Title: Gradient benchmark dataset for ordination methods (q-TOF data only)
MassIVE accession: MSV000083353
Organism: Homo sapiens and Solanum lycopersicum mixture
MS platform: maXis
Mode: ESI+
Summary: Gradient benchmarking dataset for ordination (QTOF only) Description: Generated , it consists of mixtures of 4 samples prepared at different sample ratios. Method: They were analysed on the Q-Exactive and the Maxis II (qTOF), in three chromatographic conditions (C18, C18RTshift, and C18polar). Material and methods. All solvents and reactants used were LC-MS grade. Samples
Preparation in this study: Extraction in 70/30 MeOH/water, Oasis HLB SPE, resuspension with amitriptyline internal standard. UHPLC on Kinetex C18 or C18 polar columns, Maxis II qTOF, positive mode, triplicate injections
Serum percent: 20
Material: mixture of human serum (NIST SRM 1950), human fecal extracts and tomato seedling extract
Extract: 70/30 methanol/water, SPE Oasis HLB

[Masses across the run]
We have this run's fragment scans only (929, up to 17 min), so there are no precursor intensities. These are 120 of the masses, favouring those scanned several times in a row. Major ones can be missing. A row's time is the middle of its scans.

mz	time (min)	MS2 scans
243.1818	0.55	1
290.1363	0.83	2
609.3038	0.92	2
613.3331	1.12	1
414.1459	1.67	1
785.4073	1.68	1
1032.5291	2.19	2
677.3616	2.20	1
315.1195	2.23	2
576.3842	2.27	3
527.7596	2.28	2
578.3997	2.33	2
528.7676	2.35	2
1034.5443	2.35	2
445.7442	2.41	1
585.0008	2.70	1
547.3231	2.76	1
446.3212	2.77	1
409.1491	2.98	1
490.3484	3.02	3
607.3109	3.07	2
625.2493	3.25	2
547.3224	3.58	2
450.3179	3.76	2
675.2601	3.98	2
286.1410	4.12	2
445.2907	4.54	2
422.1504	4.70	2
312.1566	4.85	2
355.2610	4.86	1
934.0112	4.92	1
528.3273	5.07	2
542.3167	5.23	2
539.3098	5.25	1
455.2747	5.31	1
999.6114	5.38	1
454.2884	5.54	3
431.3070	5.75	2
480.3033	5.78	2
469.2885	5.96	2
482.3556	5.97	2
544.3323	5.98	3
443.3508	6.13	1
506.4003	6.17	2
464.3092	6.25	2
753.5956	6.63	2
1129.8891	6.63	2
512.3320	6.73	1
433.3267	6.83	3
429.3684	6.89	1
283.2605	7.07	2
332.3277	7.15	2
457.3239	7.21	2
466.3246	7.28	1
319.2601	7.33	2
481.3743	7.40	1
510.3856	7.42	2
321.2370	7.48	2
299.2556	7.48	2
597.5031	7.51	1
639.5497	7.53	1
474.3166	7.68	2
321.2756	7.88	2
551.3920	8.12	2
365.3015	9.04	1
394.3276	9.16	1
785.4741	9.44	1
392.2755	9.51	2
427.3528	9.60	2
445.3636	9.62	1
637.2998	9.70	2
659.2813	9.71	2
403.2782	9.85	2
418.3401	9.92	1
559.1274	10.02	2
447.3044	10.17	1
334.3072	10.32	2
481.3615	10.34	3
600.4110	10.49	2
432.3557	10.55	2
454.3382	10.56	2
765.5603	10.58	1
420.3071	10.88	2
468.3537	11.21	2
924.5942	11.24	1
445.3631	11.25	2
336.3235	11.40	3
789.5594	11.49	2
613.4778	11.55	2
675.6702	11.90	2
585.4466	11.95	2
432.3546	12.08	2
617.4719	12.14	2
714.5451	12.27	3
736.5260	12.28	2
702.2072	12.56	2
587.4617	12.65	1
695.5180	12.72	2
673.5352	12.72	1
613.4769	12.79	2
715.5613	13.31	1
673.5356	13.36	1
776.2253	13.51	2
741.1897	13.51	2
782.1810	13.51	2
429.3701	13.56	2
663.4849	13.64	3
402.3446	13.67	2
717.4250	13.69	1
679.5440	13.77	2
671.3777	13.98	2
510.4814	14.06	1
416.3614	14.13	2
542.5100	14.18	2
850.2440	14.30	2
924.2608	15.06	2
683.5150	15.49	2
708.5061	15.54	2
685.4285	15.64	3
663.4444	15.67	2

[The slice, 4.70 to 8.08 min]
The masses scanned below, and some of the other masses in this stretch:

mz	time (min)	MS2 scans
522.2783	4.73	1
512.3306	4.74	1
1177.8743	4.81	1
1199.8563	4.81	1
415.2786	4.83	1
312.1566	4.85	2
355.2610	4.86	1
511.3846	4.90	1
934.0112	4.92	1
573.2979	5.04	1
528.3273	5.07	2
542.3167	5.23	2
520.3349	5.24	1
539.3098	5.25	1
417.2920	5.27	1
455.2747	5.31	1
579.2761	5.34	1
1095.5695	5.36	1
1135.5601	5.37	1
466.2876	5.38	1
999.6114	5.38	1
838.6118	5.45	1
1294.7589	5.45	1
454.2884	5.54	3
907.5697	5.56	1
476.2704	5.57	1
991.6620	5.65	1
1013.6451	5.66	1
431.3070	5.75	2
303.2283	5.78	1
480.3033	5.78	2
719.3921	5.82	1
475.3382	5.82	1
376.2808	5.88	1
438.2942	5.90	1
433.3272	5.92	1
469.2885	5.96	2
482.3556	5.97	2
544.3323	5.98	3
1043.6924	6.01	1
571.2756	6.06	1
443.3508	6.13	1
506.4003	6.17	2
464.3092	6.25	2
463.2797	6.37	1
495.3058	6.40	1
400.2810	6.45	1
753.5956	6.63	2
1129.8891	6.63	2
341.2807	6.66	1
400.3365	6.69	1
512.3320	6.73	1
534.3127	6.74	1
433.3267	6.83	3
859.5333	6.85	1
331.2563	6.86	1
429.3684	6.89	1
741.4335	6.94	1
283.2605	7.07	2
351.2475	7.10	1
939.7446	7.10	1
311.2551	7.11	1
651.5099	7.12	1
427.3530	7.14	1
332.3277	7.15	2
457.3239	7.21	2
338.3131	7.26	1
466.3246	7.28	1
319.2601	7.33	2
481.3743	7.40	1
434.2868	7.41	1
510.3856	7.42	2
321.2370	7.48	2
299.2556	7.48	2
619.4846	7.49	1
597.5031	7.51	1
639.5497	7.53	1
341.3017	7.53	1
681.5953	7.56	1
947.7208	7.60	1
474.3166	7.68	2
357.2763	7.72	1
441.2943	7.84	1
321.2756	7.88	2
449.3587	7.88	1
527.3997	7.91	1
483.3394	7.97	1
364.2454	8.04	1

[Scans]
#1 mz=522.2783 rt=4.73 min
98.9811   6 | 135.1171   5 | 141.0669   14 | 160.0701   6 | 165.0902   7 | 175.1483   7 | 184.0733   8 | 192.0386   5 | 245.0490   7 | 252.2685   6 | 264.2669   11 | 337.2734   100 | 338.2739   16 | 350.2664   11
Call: Likely the lipid LPS 18:2 (C24H44NO9P, [M+H]+). Estimated probability 0.76.
Peak assignments:
350.2664: C21H36NO3+
337.2734: C21H37O3+
264.2669: C18H34N+
252.2685: C17H34N+
184.0733: C5H15NO4P+
175.1483: C13H19+
165.0902: C10H13O2+
141.0669: C4H14O3P+
135.1171: C10H15+

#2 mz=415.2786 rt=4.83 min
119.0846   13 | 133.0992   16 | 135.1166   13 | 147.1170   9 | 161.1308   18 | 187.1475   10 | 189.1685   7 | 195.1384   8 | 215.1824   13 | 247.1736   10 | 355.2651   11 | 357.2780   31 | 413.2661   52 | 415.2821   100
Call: Ion formula C24H40NaO4+; adduct and structure open.

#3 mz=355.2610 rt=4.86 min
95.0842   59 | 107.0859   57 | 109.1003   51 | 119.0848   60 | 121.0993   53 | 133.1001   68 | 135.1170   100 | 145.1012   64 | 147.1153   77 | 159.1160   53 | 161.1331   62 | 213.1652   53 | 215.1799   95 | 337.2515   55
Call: C24H35O2+; most likely C24H38O4 as [M+H-2H2O]+. No structure assigned. Estimated probability 0.79. Likely class: Steroids and steroid derivatives.
Peak assignments:
337.2515: C24H33O+ loss of H2O
159.1160: C12H15+
147.1153: C11H15+
145.1012: C11H13+
135.1170: C10H15+
133.1001: C10H13+
119.0848: C9H11+
109.1003: C8H13+
107.0859: C8H11+
95.0842: C7H11+

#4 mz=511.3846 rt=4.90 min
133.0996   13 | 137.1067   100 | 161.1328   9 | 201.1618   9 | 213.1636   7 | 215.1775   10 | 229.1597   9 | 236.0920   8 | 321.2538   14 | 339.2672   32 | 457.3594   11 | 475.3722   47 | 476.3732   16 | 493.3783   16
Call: Losses from the precursor: H2O to 493.3783. Small ions: 137.1067 C8H13N2+. No formula scored well. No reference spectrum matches.

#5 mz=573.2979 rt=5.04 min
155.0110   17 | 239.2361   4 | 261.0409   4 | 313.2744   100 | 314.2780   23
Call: Best ion formula, uncertain: C25H50O12P+. Another ion of the same compound would help confirm this.

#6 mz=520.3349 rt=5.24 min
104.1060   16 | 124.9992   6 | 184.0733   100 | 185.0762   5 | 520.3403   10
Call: LPC 18:2, C26H50NO7P, [M+H]+; lysophosphatidylcholine by its class-specific fragments.
Peak assignments:
520.3403: precursor
184.0733: C5H15NO4P+
124.9992: C2H6O4P+
104.1060: C5H14NO+

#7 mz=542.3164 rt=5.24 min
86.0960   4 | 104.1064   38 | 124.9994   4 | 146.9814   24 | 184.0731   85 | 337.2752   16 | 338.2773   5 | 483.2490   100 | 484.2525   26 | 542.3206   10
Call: Appears at about the same time as scan 6, and the two masses fit one molecule, C26H50NO7P, as [M+H]+ there and [M+Na]+ here. That would make the ion C26H50NNaO7P+.
Peak assignments:
542.3206: precursor
337.2752: C24H35N+•
146.9814: C2H5NaO4P+
104.1064: C5H14NO+
86.0960: C5H12N+

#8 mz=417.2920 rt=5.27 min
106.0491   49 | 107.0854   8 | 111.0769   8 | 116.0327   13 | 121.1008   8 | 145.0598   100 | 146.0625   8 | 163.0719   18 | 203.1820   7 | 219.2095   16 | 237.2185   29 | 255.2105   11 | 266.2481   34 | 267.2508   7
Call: C21H41N2O6+; most likely C21H40N2O6 as [M+H]+. No structure assigned. Estimated probability 0.89.
Structure candidates for C21H40N2O6 [M+H]+, most likely first:
CCCCCCCCCCCCCC(O)CC(=O)NCC(=O)NC(CO)C(=O)O (in silico) (0.13)
CC(C)CCCCCCCCCCC(O)CC(=O)NCC(=O)NC(CO)C(=O)O (in silico) (0.07)
something else (0.80)
Peak assignments:
255.2105: C19H27+
219.2095: C16H27+
145.0598: C5H9N2O3+
121.1008: C9H13+
107.0854: C8H11+
106.0491: C3H8NO3+

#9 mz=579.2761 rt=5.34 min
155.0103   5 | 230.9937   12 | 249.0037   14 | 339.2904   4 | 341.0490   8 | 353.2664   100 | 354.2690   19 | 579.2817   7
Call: Likely the lipid SQMG 16:0 (C25H48O11S, [M+Na]+). Estimated probability 0.88.
Peak assignments:
579.2817: precursor
341.0490: C9H18NaO10S+
249.0037: C6H10NaO7S+

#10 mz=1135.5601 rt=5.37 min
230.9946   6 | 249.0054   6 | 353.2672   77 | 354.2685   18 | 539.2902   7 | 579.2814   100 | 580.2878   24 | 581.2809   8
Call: Elutes with scan 9, and together they fit one molecule, C25H48O11S, as [M+Na]+ there and [2M+Na]+ here. So this ion is probably C50H96NaO22S2+.

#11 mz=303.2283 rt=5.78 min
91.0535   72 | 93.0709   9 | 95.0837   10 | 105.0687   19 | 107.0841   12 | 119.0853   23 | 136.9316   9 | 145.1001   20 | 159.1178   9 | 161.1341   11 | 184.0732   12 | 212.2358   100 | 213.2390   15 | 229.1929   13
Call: Small ions: 91.0535 C7H7+. Often a marker: 91.0535 (benzyl or tropylium); isomers are possible. No formula scored well. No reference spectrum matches.

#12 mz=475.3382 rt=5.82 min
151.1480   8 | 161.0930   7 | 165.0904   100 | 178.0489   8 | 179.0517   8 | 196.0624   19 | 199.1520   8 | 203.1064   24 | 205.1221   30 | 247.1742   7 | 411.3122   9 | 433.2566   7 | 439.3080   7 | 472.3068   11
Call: Ion formula C29H47O5+; adduct and structure open. Estimated probability 0.92.
Peak assignments:
205.1221: C13H17O2+
203.1064: C13H15O2+
165.0904: C10H13O2+
151.1480: C11H19+

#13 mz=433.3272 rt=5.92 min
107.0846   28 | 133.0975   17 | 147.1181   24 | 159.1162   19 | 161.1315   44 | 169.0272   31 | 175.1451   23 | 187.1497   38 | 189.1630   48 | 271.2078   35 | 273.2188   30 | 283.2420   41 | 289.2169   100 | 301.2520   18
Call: Ion formula C27H45O4+; adduct and structure open. A better scan would help confirm this.

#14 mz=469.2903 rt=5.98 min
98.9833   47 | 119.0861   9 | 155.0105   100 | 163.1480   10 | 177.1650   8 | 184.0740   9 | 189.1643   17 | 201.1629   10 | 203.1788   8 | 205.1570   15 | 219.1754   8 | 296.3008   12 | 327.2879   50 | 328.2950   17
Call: Best ion formula, uncertain: C22H46O8P+. A better scan would help confirm this. Estimated probability 0.59.
Peak assignments:
327.2879: C20H39O3+
205.1570: C14H21O+
203.1788: C15H23+
201.1629: C15H21+
163.1480: C12H19+
155.0105: C3H8O5P+
119.0861: C9H11+
98.9833: H4O4P+

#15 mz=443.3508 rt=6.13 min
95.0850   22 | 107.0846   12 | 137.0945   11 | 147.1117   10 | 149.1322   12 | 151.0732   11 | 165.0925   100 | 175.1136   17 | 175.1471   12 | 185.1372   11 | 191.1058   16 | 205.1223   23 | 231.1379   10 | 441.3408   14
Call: Small ions: 149.1322 C11H17+, 147.1117 C6H15N2O2+, 107.0846 C8H11+, 95.0850 C7H11+. No formula scored well. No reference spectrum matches.

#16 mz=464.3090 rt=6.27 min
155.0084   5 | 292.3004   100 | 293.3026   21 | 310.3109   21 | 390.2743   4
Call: Ion formula C23H47NO6P+; adduct and structure open. A better scan would help confirm this.

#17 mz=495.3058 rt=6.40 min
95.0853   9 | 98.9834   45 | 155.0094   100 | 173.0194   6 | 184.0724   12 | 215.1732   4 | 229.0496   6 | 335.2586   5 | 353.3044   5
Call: C24H48O8P+; most likely C24H47O8P as [M+H]+. No structure assigned. Estimated probability 0.91. Likely class: Glycerophospholipids.
Peak assignments:
353.3044: C22H41O3+
173.0194: C3H10O6P+
155.0094: C3H8O5P+
98.9834: H4O4P+
95.0853: C7H11+

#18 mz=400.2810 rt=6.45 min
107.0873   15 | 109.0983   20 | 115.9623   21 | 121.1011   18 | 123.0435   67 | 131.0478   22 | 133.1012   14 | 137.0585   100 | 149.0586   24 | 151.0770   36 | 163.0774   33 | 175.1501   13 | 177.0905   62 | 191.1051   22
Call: Ion formula C25H38NO3+; adduct and structure open. Estimated probability 0.90.
Peak assignments:
191.1051: C12H15O2+
177.0905: C11H13O2+
149.0586: C9H9O2+
137.0585: C8H9O2+
133.1012: C10H13+
131.0478: C9H7O+
123.0435: C7H7O2+
121.1011: C9H13+

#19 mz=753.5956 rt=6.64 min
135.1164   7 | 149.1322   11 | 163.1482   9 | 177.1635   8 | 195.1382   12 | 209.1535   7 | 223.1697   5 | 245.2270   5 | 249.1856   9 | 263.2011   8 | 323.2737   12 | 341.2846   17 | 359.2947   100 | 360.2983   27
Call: Ion formula C48H81O6+; adduct and structure open.

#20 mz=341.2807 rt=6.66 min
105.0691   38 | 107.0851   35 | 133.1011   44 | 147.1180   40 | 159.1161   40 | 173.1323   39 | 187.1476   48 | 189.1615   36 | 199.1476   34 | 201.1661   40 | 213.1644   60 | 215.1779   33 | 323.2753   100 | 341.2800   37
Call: C24H37O+; most likely C24H40O3 as [M+H-2H2O]+. No structure assigned.

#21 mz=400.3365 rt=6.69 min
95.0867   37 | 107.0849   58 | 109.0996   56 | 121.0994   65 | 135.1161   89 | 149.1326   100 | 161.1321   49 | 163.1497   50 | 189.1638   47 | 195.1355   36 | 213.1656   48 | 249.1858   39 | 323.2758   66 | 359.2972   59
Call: Small ions: 161.1321 C12H17+, 149.1326 C11H17+, 135.1161 C10H15+, 107.0849 C8H11+. No formula scored well. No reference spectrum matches.

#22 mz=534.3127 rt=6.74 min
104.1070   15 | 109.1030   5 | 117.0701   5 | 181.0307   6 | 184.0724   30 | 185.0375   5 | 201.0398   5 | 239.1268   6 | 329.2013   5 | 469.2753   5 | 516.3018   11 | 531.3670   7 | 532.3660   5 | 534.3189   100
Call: Best ion formula, uncertain: C26H49NO8P+. A better scan would help confirm this.

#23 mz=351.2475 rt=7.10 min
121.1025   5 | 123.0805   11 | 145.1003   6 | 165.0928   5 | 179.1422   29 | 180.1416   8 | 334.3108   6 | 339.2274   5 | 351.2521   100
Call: Small ions: 145.1003 C11H13+, 123.0805 C8H11O+. No formula scored well. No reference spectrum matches.

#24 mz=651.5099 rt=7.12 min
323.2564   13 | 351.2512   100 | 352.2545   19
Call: Tentative formulas, best first: C34H71N2O9+ 0.12. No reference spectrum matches.

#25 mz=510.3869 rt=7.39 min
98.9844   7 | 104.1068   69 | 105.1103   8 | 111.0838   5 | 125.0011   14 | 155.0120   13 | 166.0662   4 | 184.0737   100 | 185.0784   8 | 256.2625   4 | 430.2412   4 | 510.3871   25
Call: Best ion formula, uncertain: C26H57NO6P+. This spectrum alone may not be enough to confirm it. Estimated probability 0.69.
Peak assignments:
510.3871: precursor
256.2625: C16H34NO+
184.0737: C5H15NO4P+
104.1068: C5H14NO+
98.9844: H4O4P+

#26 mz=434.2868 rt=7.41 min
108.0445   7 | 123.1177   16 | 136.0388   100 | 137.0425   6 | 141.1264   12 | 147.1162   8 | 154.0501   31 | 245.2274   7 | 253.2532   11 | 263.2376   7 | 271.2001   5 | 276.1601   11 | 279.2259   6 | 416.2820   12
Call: Small ions: 147.1162 C11H15+, 108.0445 C6H6NO+. No formula scored well. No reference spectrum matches.

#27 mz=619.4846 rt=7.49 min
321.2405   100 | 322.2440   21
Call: Best ion formula, uncertain: C36H68NaO6+. Estimated probability 0.82.
Peak assignments:
321.2405: C20H33O3+

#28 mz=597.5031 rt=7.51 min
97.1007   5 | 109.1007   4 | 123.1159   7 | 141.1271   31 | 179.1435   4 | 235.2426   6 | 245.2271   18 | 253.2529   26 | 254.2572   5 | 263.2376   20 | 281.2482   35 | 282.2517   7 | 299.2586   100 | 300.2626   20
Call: Best ion formula, uncertain: C36H69O6+. Another ion of the same compound would help confirm this.

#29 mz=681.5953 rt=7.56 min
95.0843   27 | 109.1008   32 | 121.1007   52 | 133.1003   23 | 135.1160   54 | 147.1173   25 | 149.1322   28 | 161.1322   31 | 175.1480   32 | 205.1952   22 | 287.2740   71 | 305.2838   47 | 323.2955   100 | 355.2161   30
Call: Ion formula C42H81O6+; adduct and structure open. Estimated probability 0.98.
Peak assignments:
305.2838: C21H37O+
205.1952: C15H25+
175.1480: C13H19+
161.1322: C12H17+
149.1322: C11H17+
147.1173: C11H15+
135.1160: C10H15+
133.1003: C10H13+
121.1007: C9H13+
109.1008: C8H13+
95.0843: C7H11+

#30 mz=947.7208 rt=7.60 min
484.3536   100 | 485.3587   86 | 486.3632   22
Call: Best ion formula, uncertain: C58H100NaO8+. Another ion of the same compound would help confirm this. Estimated probability 0.74.
Peak assignments:
485.3587: C29H50NaO4+
484.3536: C31H48O4+•

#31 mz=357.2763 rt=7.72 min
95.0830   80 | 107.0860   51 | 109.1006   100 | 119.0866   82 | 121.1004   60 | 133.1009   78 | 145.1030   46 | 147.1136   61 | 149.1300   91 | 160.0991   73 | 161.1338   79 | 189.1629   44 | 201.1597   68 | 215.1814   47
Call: Ion formula C24H37O2+; adduct and structure open.

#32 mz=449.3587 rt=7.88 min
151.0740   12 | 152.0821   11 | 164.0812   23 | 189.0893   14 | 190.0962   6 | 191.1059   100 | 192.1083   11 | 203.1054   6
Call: Tentative formulas, best first: C28H49O4+ 0.33. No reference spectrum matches.

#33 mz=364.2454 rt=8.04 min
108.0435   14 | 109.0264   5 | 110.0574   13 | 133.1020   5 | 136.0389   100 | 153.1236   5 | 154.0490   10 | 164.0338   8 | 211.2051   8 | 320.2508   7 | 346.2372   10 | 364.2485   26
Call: [M+H]+ of C21H33NO4; a weak lead is 2-hydroxy-5-(tetradecanoylamino)benzoic acid, CCCCCCCCCCCCCC(=O)Nc1ccc(O)c(C(=O)O)c1 or something close to it. Estimated probability 0.62. Likely class: Benzene and substituted derivatives.
Peak assignments:
364.2485: precursor
346.2372: C21H32NO3+ loss of H2O
211.2051: C14H27O+
164.0338: C8H6NO3+
154.0490: C7H8NO3+
136.0389: C7H6NO2+
108.0435: C6H6NO+

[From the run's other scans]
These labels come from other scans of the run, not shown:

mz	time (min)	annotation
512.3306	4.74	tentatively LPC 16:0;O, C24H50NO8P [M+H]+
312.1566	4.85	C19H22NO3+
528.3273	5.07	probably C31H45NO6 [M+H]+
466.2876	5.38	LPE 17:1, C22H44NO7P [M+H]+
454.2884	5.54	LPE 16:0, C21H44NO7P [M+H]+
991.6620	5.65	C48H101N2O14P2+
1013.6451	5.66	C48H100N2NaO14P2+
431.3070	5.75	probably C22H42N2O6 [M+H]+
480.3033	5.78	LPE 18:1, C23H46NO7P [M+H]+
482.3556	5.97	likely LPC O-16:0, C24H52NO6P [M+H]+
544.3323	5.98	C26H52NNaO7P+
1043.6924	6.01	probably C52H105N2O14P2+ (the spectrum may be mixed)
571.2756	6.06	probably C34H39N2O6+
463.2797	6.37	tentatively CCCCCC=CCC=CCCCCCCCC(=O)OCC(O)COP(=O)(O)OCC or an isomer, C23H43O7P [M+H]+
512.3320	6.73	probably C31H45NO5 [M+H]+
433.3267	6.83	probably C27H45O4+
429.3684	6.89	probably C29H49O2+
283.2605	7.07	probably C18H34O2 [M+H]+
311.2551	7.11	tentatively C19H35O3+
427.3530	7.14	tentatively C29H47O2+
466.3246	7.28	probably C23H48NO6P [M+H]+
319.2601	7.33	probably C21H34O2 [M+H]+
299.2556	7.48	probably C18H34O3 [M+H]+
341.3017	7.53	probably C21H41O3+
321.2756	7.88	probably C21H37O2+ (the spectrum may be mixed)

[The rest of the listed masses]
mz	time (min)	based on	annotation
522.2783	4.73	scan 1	likely LPS 18:2, C24H44NO9P [M+H]+
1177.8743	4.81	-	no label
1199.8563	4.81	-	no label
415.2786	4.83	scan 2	probably C24H40NaO4+
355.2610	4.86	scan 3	probably C24H38O4 [M+H-2H2O]+
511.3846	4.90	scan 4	no label
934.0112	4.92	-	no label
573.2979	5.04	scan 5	tentatively C25H50O12P+
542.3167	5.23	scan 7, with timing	probably [M+Na]+ of the molecule that gives 520.3349 (LPC 18:2)
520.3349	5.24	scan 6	LPC 18:2, C26H50NO7P [M+H]+
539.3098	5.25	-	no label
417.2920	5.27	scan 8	probably C21H40N2O6 [M+H]+
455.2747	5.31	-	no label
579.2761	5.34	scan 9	likely SQMG 16:0, C25H48O11S [M+Na]+
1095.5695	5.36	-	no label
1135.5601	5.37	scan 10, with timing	probably [2M+Na]+ of the molecule that gives 579.2761 (likely SQMG 16:0)
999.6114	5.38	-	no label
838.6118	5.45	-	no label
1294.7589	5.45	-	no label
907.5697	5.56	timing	probably [2M+H]+ of the molecule that gives 454.2884 (LPE 16:0)
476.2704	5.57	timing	probably [M+Na]+ of the molecule that gives 454.2884 (LPE 16:0)
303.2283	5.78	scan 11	no label
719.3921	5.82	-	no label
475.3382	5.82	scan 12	C29H47O5+
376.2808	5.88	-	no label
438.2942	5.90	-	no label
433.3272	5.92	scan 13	probably C27H45O4+
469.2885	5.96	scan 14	tentatively C22H46O8P+
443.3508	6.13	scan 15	no label
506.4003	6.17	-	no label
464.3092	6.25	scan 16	probably C23H47NO6P+
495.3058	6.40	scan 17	probably C24H47O8P [M+H]+
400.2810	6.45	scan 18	C25H38NO3+
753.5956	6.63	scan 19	probably C48H81O6+
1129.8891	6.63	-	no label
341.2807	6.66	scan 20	probably C24H40O3 [M+H-2H2O]+
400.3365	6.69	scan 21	no label
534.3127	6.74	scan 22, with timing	tentatively C26H49NO8P+, though it may just be [M+Na]+ of the molecule that gives 512.3320 (C31H45NO5)
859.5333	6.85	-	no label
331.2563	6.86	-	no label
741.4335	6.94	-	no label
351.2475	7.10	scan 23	no label
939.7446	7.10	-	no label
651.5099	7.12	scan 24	no label
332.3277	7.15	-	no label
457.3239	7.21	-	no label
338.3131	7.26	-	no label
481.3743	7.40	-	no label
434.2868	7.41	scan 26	no label
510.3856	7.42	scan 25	tentatively C26H57NO6P+
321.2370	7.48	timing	probably [M+Na]+ of the molecule that gives 299.2556 (C18H34O3)
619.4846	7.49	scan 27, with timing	probably [2M+Na]+ of the molecule that gives 299.2556 (C18H34O3)
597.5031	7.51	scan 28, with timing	probably [2M+H]+ of the molecule that gives 299.2556 (C18H34O3)
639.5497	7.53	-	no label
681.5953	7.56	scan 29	C42H81O6+
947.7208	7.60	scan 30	tentatively C58H100NaO8+
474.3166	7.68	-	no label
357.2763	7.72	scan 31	probably C24H37O2+
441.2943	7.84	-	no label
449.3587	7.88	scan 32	no label
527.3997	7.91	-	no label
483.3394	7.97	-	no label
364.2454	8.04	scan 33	tentatively 2-hydroxy-5-(tetradecanoylamino)benzoic acid or an isomer, C21H33NO4 [M+H]+

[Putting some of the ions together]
- At 5.24 min, 2 masses probably come from one molecule, LPC 18:2 (C26H50NO7P): 520.3349 [M+H]+ and 542.3167 [M+Na]+.
- At 5.34 min, 2 masses probably come from one molecule, likely SQMG 16:0 (C25H48O11S): 579.2761 [M+Na]+ and 1135.5601 [2M+Na]+.
- At 5.54 min, 3 masses probably come from one molecule, LPE 16:0 (C21H44NO7P): 454.2884 [M+H]+, 476.2704 [M+Na]+ and 907.5697 [2M+H]+.
- At 7.48 min, 4 masses probably come from one molecule, C18H34O3: 299.2556 [M+H]+, 321.2370 [M+Na]+, 597.5031 [2M+H]+ and 619.4846 [2M+Na]+.